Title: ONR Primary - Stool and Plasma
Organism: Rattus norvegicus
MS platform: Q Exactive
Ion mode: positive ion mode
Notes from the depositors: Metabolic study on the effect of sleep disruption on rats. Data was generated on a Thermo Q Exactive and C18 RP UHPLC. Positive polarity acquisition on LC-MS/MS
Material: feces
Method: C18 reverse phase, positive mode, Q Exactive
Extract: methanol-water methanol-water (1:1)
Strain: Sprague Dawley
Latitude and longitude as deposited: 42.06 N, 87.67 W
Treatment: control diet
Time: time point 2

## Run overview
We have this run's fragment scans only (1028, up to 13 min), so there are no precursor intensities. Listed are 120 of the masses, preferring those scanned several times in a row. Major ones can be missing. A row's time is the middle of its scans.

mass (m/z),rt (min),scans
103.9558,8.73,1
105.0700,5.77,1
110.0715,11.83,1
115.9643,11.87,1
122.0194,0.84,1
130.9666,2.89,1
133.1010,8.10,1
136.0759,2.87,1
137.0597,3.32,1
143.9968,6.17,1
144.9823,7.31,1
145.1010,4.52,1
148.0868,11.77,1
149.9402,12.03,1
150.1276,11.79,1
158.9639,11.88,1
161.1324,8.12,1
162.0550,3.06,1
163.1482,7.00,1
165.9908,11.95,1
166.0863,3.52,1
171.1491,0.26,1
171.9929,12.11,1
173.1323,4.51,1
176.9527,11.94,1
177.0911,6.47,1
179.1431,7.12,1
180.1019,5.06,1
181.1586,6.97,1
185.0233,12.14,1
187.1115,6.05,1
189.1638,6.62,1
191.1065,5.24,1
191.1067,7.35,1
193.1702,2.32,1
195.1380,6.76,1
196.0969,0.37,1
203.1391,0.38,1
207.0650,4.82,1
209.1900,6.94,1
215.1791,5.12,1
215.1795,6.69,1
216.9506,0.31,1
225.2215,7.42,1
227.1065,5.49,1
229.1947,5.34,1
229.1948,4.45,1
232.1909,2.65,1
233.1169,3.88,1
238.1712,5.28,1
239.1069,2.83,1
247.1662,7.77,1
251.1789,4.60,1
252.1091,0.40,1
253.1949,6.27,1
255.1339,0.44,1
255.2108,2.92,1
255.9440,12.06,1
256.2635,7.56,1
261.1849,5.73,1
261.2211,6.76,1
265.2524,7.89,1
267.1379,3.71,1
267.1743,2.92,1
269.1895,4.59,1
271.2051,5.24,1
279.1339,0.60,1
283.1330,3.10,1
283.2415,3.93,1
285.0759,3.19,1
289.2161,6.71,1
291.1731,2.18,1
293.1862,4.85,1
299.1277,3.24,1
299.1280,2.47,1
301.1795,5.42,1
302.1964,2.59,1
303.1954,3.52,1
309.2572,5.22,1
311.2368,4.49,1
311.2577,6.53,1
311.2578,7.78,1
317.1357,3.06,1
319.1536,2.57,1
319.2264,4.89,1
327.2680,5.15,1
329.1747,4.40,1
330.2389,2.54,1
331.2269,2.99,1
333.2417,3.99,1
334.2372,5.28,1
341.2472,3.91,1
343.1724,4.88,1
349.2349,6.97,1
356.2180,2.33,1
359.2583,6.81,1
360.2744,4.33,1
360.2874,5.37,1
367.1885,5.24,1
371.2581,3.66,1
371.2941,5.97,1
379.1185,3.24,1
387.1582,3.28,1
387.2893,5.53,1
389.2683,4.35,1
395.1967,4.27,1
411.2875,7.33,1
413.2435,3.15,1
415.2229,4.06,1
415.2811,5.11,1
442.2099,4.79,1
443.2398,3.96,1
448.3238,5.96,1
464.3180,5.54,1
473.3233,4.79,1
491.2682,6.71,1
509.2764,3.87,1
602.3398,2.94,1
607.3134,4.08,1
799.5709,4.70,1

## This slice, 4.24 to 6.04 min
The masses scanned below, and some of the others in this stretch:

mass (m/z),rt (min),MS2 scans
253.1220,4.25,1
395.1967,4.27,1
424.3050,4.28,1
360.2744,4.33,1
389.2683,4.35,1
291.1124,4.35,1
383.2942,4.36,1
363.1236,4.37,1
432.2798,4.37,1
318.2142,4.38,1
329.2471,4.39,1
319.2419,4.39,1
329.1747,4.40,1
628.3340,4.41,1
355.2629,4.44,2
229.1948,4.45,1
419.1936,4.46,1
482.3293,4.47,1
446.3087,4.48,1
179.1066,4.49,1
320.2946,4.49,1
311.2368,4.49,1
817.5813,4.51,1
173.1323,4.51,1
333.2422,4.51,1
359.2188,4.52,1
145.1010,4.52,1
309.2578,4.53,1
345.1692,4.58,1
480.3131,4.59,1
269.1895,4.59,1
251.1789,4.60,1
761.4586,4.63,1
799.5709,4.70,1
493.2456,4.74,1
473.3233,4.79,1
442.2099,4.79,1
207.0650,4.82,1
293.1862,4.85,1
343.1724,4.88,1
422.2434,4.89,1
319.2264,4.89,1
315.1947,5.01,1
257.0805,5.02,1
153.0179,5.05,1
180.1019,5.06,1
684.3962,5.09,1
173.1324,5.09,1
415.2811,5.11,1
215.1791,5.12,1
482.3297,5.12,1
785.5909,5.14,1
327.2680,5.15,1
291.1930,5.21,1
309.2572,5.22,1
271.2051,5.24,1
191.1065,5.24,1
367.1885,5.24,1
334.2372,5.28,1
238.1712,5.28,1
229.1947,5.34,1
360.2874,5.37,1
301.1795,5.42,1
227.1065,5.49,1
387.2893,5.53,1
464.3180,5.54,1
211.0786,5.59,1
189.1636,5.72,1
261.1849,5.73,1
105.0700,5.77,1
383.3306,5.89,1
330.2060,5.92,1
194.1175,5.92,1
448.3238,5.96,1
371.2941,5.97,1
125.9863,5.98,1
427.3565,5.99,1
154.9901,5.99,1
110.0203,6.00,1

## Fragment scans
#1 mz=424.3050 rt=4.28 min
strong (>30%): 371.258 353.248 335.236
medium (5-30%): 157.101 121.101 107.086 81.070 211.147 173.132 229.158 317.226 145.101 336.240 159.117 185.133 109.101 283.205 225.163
[M+NH4]+ of C24H38O5. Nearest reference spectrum 3-Dehydrocholic acid, CC(CCC(=O)O)C1CCC2C3C(O)CC4CC(=O)CCC4(C)C3CC(O)C12C; the fit is partial, so an isomer is as likely.
Annotated peaks: 81.070: C6H9+; 107.086: C8H11+; 121.101: C9H13+; 145.101: C11H13+; 157.101: C12H13+; 159.117: C12H15+; 173.132: C13H17+; 185.133: C14H17+; 335.236: C24H31O+; 353.248: C24H33O2+; 371.258: C24H35O3+ (loss of 2 H2O + NH3)

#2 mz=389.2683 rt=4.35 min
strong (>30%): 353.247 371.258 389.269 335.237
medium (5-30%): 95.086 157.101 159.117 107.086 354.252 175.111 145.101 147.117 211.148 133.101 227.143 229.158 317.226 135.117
Appears at about the same time as scan 1, and together they fit one molecule, C24H38O5, as [M+NH4]+ there and [M+H-H2O]+ here. So this ion is probably C24H37O4+.
Candidates, with the chance of each: 3beta,7alpha,12alpha-Trihydroxychol-5-en-24-oic Acid, CC(CCC(=O)O)C1CCC2C3C(O)C=C4CC(O)CCC4(C)C3CC(O)C12C as [M+H-H2O]+ (0.11); CC(CCC(=O)O)C1CCC2C3C(O)C(O)C4CC(O)CCC4(C)C3CC(O)C12C as [M+H-2H2O]+ (0.05); CC(CCC(=O)O)C1CCC2C3C(=O)C(O)C4CC(O)CCC4(C)C3CCC12C as [M+H-H2O]+ (0.04); something else (0.80)
Annotated peaks: 95.086: C7H11+; 107.086: C8H11+; 133.101: C10H13+; 135.117: C10H15+; 145.101: C11H13+; 147.117: C11H15+; 157.101: C12H13+; 159.117: C12H15+; 175.111: C12H15O+; 211.148: C16H19+; 227.143: C16H19O+; 229.158: C16H21O+; 317.226: C24H29+; 335.237: C24H31O+ (loss of 3 H2O); 353.247: C24H33O2+ (loss of 2 H2O); 371.258: C24H35O3+ (loss of H2O); 389.269: C24H37O4+ (precursor)

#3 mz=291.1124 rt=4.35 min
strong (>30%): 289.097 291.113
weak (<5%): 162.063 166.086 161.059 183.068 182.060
Ranked ion formulas (unconfirmed): C18H15N2O2+, score 0.81. If right, neutral C18H14N2O2, [M+H]+.

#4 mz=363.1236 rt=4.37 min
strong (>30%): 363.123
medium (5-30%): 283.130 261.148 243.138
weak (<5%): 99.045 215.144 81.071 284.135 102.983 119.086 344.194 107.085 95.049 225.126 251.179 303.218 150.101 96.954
Likely formula C17H24O5S ([M+Na]+, ion C17H24NaO5S+). This ion alone may not settle the call. (p = 0.89).
Annotated peaks: 81.071: C6H9+; 95.049: C6H7O+; 99.045: C5H7O2+; 102.983: CH4NaO2S+; 107.085: C8H11+; 119.086: C9H11+; 215.144: C15H19O+; 225.126: C14H18NaO+; 243.138: C16H19O2+; 261.148: C16H21O3+; 283.130: C16H20NaO3+ (loss of CH4O2S); 363.123: C17H24NaO5S+ (precursor)

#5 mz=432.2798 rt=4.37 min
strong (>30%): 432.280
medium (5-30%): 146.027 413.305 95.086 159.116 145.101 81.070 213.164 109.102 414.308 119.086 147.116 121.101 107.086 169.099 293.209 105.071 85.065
Likely formula C24H40O5 ([M+Na]+, ion C24H40NaO5+). The selected precursor is its M+1 isotope peak. (p = 0.74)

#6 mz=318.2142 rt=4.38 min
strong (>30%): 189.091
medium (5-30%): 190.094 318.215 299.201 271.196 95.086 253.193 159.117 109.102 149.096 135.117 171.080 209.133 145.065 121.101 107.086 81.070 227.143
Best ion formula, uncertain: C20H29O3+. The selected precursor is its M+1 isotope peak. (p = 0.89)

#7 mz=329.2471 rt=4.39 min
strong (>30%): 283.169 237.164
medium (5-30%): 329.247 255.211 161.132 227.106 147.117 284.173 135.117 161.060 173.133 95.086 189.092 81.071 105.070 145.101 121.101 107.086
Ion formula C22H33O2+; adduct and structure open. A better scan would help confirm this. Much of the strong signal is not assigned to this ion.

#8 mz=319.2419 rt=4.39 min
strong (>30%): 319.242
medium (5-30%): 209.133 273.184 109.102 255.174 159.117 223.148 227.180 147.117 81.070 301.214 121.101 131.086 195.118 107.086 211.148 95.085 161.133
Best ion formula, uncertain: C24H31+. (p = 0.53).
Annotated peaks: 81.070: C6H9+; 95.085: C7H11+; 107.086: C8H11+; 109.102: C8H13+; 121.101: C9H13+; 131.086: C10H11+; 147.117: C11H15+; 159.117: C12H15+; 161.133: C12H17+; 195.118: C15H15+; 209.133: C16H17+; 211.148: C16H19+; 223.148: C17H19+ (loss of C7H12); 227.180: C17H23+ (loss of C7H8); 319.242: C24H31+ (precursor)

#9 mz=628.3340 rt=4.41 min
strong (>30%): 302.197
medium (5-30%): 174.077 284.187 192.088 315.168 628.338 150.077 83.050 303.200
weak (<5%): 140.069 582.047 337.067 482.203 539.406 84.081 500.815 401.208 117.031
Small ions: 174.077 C8H8N5+, 83.050 C5H7O+.

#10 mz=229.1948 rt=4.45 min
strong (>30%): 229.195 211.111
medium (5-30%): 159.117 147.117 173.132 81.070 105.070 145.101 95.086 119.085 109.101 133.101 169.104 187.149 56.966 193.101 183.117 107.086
Mass differences fit C3H6 to 187.149, C4H8 to 173.132. Small ions: 159.117 C12H15+, 147.117 C11H15+, 145.101 C11H13+, 133.101 C10H13+, 119.085 C9H11+, 109.101 C8H13+, 107.086 C8H11+, 105.070 C8H9+, 95.086 C7H11+, 81.070 C6H9+.

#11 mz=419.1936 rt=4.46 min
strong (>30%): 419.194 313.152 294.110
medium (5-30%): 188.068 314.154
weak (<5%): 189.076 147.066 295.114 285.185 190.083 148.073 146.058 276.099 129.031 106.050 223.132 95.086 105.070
Best ion formula, uncertain: C23H28N2NaO4+. (p = 0.64).
Annotated peaks: 147.066: C6H11O4+; 188.068: C9H11NNaO2+; 294.110: C16H17NNaO3+; 313.152: C16H22N2NaO3+; 419.194: C23H28N2NaO4+ (precursor)

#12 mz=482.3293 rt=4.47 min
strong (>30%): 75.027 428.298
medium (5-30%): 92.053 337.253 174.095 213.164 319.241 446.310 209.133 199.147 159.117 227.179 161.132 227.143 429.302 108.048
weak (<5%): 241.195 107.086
[M+H]+ of C27H47NO4S; a weak lead is CSCCNC(=O)CCC(C)C1CCC2C3C(O)CC4CC(O)CCC4(C)C3CC(O)C12C or something close to it. (p = 0.52). Likely class: Steroids and steroid derivatives.
Candidates for C27H47NO4S [M+H]+, with the chance of each: CSCCNC(=O)CCC(C)C1CCC2C3C(O)CC4CC(O)CCC4(C)C3CC(O)C12C (0.37); CSCCNC(=O)CCC(C)C1CCC2C3C(O)C(O)C4CC(O)CCC4(C)C3CCC12C (0.14); CSCCNC(=O)CCC(C)C1C(O)CC2C3C(O)CC4CC(O)CCC4(C)C3CCC21C (in silico) (0.03); something else (0.46)
Annotated peaks: 75.027: C3H7S+; 92.053: C3H10NS+; 107.086: C8H11+; 108.048: C3H10NOS+; 159.117: C12H15+; 161.132: C12H17+; 174.095: C8H16NOS+; 199.147: C15H19+; 209.133: C16H17+; 213.164: C16H21+; 227.143: C16H19O+; 227.179: C17H23+; 241.195: C18H25+; 337.253: C24H33O+; 428.298: C27H42NOS+ (loss of 3 H2O); 446.310: C27H44NO2S+ (loss of 2 H2O)

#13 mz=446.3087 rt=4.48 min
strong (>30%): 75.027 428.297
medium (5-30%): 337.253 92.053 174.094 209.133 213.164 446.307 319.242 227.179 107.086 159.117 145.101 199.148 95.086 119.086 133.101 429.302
Elutes with scan 12, and the two masses fit one molecule, C27H47NO4S, as [M+H]+ there and [M+H-2H2O]+ here. So this ion is probably C27H44NO2S+.
Candidates, with the chance of each: CSCCNC(=O)CCC(C)C1CCC2C3C(O)C(O)C4CC(O)CCC4(C)C3CCC12C as [M+H-2H2O]+ (0.17); CSCCNC(=O)CCC(C)C1CCC2C3C(O)CC4CC(=O)CCC4(C)C3CCC12C as [M+H-H2O]+ (in silico) (0.06); something else (0.77)
Annotated peaks: 75.027: C3H7S+; 92.053: C3H10NS+; 95.086: C7H11+; 107.086: C8H11+; 119.086: C9H11+; 133.101: C10H13+; 145.101: C11H13+; 159.117: C12H15+; 174.094: C8H16NOS+; 199.148: C15H19+; 209.133: C16H17+; 213.164: C16H21+; 227.179: C17H23+; 319.242: C24H31+; 337.253: C24H33O+; 446.307: C27H44NO2S+ (precursor)

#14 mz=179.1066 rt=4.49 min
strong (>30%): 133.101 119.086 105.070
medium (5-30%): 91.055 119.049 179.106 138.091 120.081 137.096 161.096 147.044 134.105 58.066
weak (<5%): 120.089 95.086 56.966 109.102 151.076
Likely formula C11H14O2 ([M+H]+, ion C11H15O2+). (p = 0.74).
Annotated peaks: 91.055: C7H7+ (loss of C4H8O2); 105.070: C8H9+ (loss of C3H6O2); 119.049: C8H7O+ (loss of C3H8O); 119.086: C9H11+ (loss of C2H4O2); 133.101: C10H13+ (loss of CH2O2); 137.096: C9H13O+ (loss of C2H2O); 161.096: C11H13O+ (loss of H2O); 179.106: C11H15O2+ (precursor)

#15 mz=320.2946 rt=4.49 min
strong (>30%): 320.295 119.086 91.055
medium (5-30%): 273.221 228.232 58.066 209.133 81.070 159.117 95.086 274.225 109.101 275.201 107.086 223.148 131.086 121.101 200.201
Best ion formula, uncertain: C21H38NO+. (p = 0.81).
Candidates for C21H37NO [M+H]+, with the chance of each: Funtumidine, CC(O)C1CCC2C3CCC4CC(N)CCC4(C)C3CCC12C (0.23); CN(C)C1CCC2C3CCC4CC(O)CCC4(C)C3CCC21C (0.14); CCC1(N)C(O)CC2C3CCC4CCCCC4(C)C3CCC21C (0.06); CCN1CCCC2(C)C3CCC4(C)C(CCC4(C)O)C3CCC12 (0.06); something else (0.51)
Annotated peaks: 58.066: C3H8N+; 81.070: C6H9+; 91.055: C7H7+; 95.086: C7H11+; 107.086: C8H11+; 109.101: C8H13+; 119.086: C9H11+; 121.101: C9H13+; 131.086: C10H11+; 159.117: C12H15+; 200.201: C12H26NO+; 228.232: C14H30NO+ (loss of C7H8); 320.295: C21H38NO+ (precursor)

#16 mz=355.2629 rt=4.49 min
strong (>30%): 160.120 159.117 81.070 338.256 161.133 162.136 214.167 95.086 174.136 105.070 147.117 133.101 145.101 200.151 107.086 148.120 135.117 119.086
Best ion formula, uncertain: C24H35O2+. (p = 0.58).
Annotated peaks: 81.070: C6H9+; 95.086: C7H11+; 105.070: C8H9+; 107.086: C8H11+; 119.086: C9H11+; 133.101: C10H13+; 135.117: C10H15+; 145.101: C11H13+; 147.117: C11H15+; 159.117: C12H15+; 161.133: C12H17+

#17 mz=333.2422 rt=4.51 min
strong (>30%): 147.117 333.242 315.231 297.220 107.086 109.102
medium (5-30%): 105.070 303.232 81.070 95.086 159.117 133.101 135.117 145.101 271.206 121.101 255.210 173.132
Likely formula C21H32O3 ([M+H]+, ion C21H33O3+). (p = 0.86). Likely class: Steroids and steroid derivatives.
Annotated peaks: 81.070: C6H9+; 95.086: C7H11+; 105.070: C8H9+; 107.086: C8H11+; 109.102: C8H13+; 121.101: C9H13+; 133.101: C10H13+; 135.117: C10H15+; 145.101: C11H13+; 147.117: C11H15+; 159.117: C12H15+; 173.132: C13H17+; 255.210: C19H27+ (loss of C2H6O3); 271.206: C19H27O+ (loss of C2H6O2); 303.232: C20H31O2+ (loss of CH2O); 333.242: C21H33O3+ (precursor)

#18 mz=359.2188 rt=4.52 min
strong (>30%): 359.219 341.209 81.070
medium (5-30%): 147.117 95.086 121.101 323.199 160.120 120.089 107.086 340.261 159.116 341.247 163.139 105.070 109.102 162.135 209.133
Likely formula C20H32O4 ([M+Na]+, ion C20H32NaO4+). (p = 0.81).
Candidates for C20H32O4 [M+Na]+, with the chance of each: Prostaglandin A1, CCCCCC(O)C=CC1C=CC(=O)C1CCCCCCC(=O)O (0.23); PGB1, CCCCCC(O)C=CC1=C(CCCCCCC(=O)O)C(=O)CC1 (0.09); something else (0.68)
Annotated peaks: 81.070: C6H9+; 95.086: C7H11+; 105.070: C8H9+; 107.086: C8H11+; 109.102: C8H13+; 121.101: C9H13+; 147.117: C11H15+; 159.116: C12H15+; 341.209: C20H30NaO3+ (loss of H2O); 359.219: C20H32NaO4+ (precursor)

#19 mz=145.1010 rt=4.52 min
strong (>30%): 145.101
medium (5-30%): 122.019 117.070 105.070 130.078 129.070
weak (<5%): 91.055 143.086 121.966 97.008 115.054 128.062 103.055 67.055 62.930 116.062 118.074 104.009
Ion formula C11H13+; adduct and structure open. (p = 1.00).
Candidates for C11H14O [M+H-H2O]+, with the chance of each: 4-methyl-1,2,3,4-tetrahydronaphthalen-1-ol, CC1CCC(O)c2ccccc21 (0.04); 1-methyl-3,4-dihydro-2H-naphthalen-1-ol, CC1(O)CCCc2ccccc21 (0.04); 2,2-dimethyl-1,3-dihydroinden-1-ol, CC1(C)Cc2ccccc2C1O (0.03); something else (0.89)
Annotated peaks: 91.055: C7H7+ (loss of C4H6); 103.055: C8H7+ (loss of C3H6); 105.070: C8H9+ (loss of C3H4); 115.054: C9H7+ (loss of C2H6); 117.070: C9H9+ (loss of C2H4); 129.070: C10H9+ (loss of CH4); 130.078: C10H10+•; 145.101: C11H13+ (precursor)

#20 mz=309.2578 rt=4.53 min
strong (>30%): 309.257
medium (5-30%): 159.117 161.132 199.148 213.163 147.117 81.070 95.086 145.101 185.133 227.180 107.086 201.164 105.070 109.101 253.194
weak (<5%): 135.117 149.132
Small ions: 161.132 C12H17+, 159.117 C12H15+, 149.132 C11H17+, 147.117 C11H15+, 145.101 C11H13+, 135.117 C10H15+, 109.101 C8H13+, 107.086 C8H11+, 105.070 C8H9+, 95.086 C7H11+, 81.070 C6H9+.

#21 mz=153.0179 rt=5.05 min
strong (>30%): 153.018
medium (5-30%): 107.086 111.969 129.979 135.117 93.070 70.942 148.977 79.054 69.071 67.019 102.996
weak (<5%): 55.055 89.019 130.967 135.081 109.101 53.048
Ion formula C7H5O4+; adduct and structure open. Possibly formed in the source.

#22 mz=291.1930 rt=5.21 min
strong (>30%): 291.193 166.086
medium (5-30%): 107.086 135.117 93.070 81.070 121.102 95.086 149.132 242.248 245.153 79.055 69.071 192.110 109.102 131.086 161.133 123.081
Small ions: 135.117 C10H15+, 121.102 C9H13+, 109.102 C8H13+, 107.086 C8H11+, 95.086 C7H11+, 93.070 C7H9+, 81.070 C6H9+, 79.055 C6H7+.

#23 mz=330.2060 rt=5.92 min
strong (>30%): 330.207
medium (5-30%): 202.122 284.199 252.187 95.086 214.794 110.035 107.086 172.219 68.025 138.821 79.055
Likely formula C20H27NO3 ([M+H]+, ion C20H28NO3+). (p = 0.70).
Candidates for C20H27NO3 [M+H]+, with the chance of each: Trilostane, CC12CCC3C(CCC45OC4C(O)=C(C#N)CC35C)C1CCC2O (0.33); CCCCc1ccc(NC(=O)C2CC(C)=C(C)CC2C(=O)O)cc1 (0.08); something else (0.59)
Annotated peaks: 95.086: C7H11+; 107.086: C8H11+; 202.122: C13H16NO+; 252.187: C19H24+•; 330.207: C20H28NO3+ (precursor)

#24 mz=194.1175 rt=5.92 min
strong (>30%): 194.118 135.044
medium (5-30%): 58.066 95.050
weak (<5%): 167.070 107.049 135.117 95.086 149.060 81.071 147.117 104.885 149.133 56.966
Tentatively (4-carboxyphenyl)methyl-trimethylazanium, C[N+](C)(C)Cc1ccc(C(=O)O)cc1 (C11H16NO2, [M]+). (p = 0.56).
Candidates for C11H16NO2 [M]+, with the chance of each: (4-carboxyphenyl)methyl-trimethylazanium, C[N+](C)(C)Cc1ccc(C(=O)O)cc1 (0.56); (3-carboxyphenyl)methyl-trimethylazanium, C[N+](C)(C)Cc1cccc(C(=O)O)c1 (0.06); something else (0.38)
Annotated peaks: 58.066: C3H8N+; 81.071: C6H9+; 95.050: C6H7O+ (loss of C5H9NO); 95.086: C7H11+ (loss of C4H5NO2); 107.049: C7H7O+ (loss of C4H9NO); 135.044: C8H7O2+ (loss of C3H9N); 135.117: C10H15+ (loss of CHNO2); 149.060: C9H9O2+ (loss of C2H7N); 194.118: C11H16NO2+ (precursor)

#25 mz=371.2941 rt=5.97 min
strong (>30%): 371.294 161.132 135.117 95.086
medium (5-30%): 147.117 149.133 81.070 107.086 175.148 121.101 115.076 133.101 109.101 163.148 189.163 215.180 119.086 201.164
[M+H-2H2O]+ of C25H42O4; probably Methyl Deoxycholate, COC(=O)CCC(C)C1CCC2C3CCC4CC(O)CCC4(C)C3CC(O)C12C or a near isomer. (p = 0.84). Likely class: Steroids and steroid derivatives.
Candidates, with the chance of each: Methyl Deoxycholate, COC(=O)CCC(C)C1CCC2C3CCC4CC(O)CCC4(C)C3CC(O)C12C as [M+H-2H2O]+ (0.25); COC(=O)CCC(C)C1CCC2C3C(O)CC4CC(O)CCC4(C)C3CCC12C as [M+H-2H2O]+ (0.06); COC(=O)CCC(C)C1CCC2C3CCC4C=CCCC4(C)C3CC(O)C12C as [M+H-H2O]+ (0.05); COC(=O)CCC(C)C1CCC2C3CCC4CC(O)CCC4(C)C3C(O)CC12C as [M+H-2H2O]+ (0.05); CC(CCC(=O)O)C1(C)CCC2C3C(O)CC4CC(O)CCC4(C)C3CCC21C as [M+H-2H2O]+ (0.03); something else (0.56)
Annotated peaks: 81.070: C6H9+; 95.086: C7H11+; 107.086: C8H11+; 109.101: C8H13+; 115.076: C6H11O2+; 119.086: C9H11+; 121.101: C9H13+; 133.101: C10H13+; 135.117: C10H15+; 147.117: C11H15+; 149.133: C11H17+; 161.132: C12H17+; 163.148: C12H19+; 175.148: C13H19+; 189.163: C14H21+; 201.164: C15H21+; 215.180: C16H23+; 371.294: C25H39O2+ (precursor)

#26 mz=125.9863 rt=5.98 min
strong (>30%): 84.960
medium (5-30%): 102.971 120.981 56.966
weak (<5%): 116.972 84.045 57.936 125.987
Probably not a sample metabolite as such: calcium adduct ion, CaC3H4NO2+. (p = 0.65)

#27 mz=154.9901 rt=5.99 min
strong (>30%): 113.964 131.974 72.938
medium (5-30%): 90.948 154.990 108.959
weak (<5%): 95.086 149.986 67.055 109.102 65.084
Likely inorganic or metal-containing ion. (p = 0.80)

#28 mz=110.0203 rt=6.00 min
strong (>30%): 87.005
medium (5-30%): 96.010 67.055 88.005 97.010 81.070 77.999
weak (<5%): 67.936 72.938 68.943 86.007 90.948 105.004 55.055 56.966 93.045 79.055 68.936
Likely inorganic or metal-containing ion. A better scan would help confirm this. (p = 0.90)

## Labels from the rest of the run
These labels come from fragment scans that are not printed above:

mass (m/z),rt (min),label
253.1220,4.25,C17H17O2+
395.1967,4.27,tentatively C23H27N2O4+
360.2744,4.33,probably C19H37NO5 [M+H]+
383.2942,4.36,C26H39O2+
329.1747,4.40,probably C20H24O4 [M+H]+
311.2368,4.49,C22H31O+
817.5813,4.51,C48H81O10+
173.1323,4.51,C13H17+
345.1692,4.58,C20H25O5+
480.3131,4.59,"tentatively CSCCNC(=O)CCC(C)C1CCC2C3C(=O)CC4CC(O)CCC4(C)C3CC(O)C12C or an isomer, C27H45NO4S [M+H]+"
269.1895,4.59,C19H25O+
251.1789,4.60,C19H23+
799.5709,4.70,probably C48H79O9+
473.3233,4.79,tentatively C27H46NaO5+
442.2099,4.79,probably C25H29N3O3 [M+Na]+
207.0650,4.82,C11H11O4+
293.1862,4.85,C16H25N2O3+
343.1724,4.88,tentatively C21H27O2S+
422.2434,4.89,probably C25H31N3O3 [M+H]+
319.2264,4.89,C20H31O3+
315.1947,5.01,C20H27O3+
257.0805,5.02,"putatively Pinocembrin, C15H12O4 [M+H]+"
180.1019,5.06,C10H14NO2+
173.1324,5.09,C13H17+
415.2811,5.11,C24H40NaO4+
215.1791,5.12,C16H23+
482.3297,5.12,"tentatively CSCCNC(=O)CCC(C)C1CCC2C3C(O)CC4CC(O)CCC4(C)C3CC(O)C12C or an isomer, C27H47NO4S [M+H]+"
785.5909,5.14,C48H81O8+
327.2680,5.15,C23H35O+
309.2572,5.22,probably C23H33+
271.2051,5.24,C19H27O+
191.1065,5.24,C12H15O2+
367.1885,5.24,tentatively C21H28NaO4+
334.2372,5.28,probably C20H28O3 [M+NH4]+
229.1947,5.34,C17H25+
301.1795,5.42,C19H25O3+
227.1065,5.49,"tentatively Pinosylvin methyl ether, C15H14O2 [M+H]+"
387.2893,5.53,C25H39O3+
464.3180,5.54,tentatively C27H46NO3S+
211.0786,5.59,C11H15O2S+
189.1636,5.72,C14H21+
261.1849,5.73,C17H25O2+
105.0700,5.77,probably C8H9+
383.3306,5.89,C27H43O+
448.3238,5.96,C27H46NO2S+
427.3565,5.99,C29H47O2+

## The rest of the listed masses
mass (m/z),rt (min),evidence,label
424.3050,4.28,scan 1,"tentatively 3-Dehydrocholic acid or an isomer, C24H38O5 [M+NH4]+"
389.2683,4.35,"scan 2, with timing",probably [M+H-H2O]+ of the molecule that gives 424.3050 (tentatively 3-Dehydrocholic acid or an isomer)
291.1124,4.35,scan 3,not assigned
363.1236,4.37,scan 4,probably C17H24O5S [M+Na]+
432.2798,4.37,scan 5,perhaps an isotope peak of C24H40NaO5+
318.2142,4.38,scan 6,perhaps an isotope peak of C20H29O3+
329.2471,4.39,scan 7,probably C22H33O2+ (the spectrum may be mixed)
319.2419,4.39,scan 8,tentatively C24H31+
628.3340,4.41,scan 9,not assigned
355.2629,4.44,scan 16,tentatively C24H35O2+
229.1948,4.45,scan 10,not assigned
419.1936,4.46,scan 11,tentatively C23H28N2NaO4+
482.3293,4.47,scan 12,"tentatively CSCCNC(=O)CCC(C)C1CCC2C3C(O)CC4CC(O)CCC4(C)C3CC(O)C12C or an isomer, C27H47NO4S [M+H]+"
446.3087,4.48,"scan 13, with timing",probably [M+H-2H2O]+ of the molecule that gives 482.3293 (C27H47NO4S)
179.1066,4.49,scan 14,probably C11H14O2 [M+H]+
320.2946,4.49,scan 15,tentatively C21H38NO+
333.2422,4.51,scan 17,probably C21H32O3 [M+H]+
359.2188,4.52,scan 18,probably C20H32O4 [M+Na]+
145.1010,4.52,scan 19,C11H13+
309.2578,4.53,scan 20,not assigned
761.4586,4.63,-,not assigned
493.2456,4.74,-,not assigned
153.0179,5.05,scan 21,probably C7H5O4+
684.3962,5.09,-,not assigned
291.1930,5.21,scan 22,not assigned
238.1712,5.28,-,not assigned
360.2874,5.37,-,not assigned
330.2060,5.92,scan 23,probably C20H27NO3 [M+H]+
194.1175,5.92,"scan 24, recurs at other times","tentatively (4-carboxyphenyl)methyl-trimethylazanium, C11H16NO2 [M]+, usually a lab contaminant (perhaps background, or a peak's tail)"
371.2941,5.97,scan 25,"likely Methyl Deoxycholate or an isomer, C25H42O4 [M+H-2H2O]+"
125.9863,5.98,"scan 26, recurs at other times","probably a calcium adduct ion (perhaps background, or a peak's tail)"
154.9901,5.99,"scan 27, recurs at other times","probably an inorganic or metal-containing ion (perhaps background, or a peak's tail)"
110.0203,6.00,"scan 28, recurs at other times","probably an inorganic or metal-containing ion (perhaps background, or a peak's tail)"

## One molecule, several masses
- At 4.28 min, 2 masses probably come from one molecule, tentatively 3-Dehydrocholic acid or an isomer (C24H38O5): 424.3050 [M+NH4]+ and 389.2683 [M+H-H2O]+.
- At 4.47 min, 2 masses probably come from one molecule, tentatively CSCCNC(=O)CCC(C)C1CCC2C3C(O)CC4CC(O)CCC4(C)C3CC(O)C12C or an isomer (C27H47NO4S): 482.3293 [M+H]+ and 446.3087 [M+H-2H2O]+.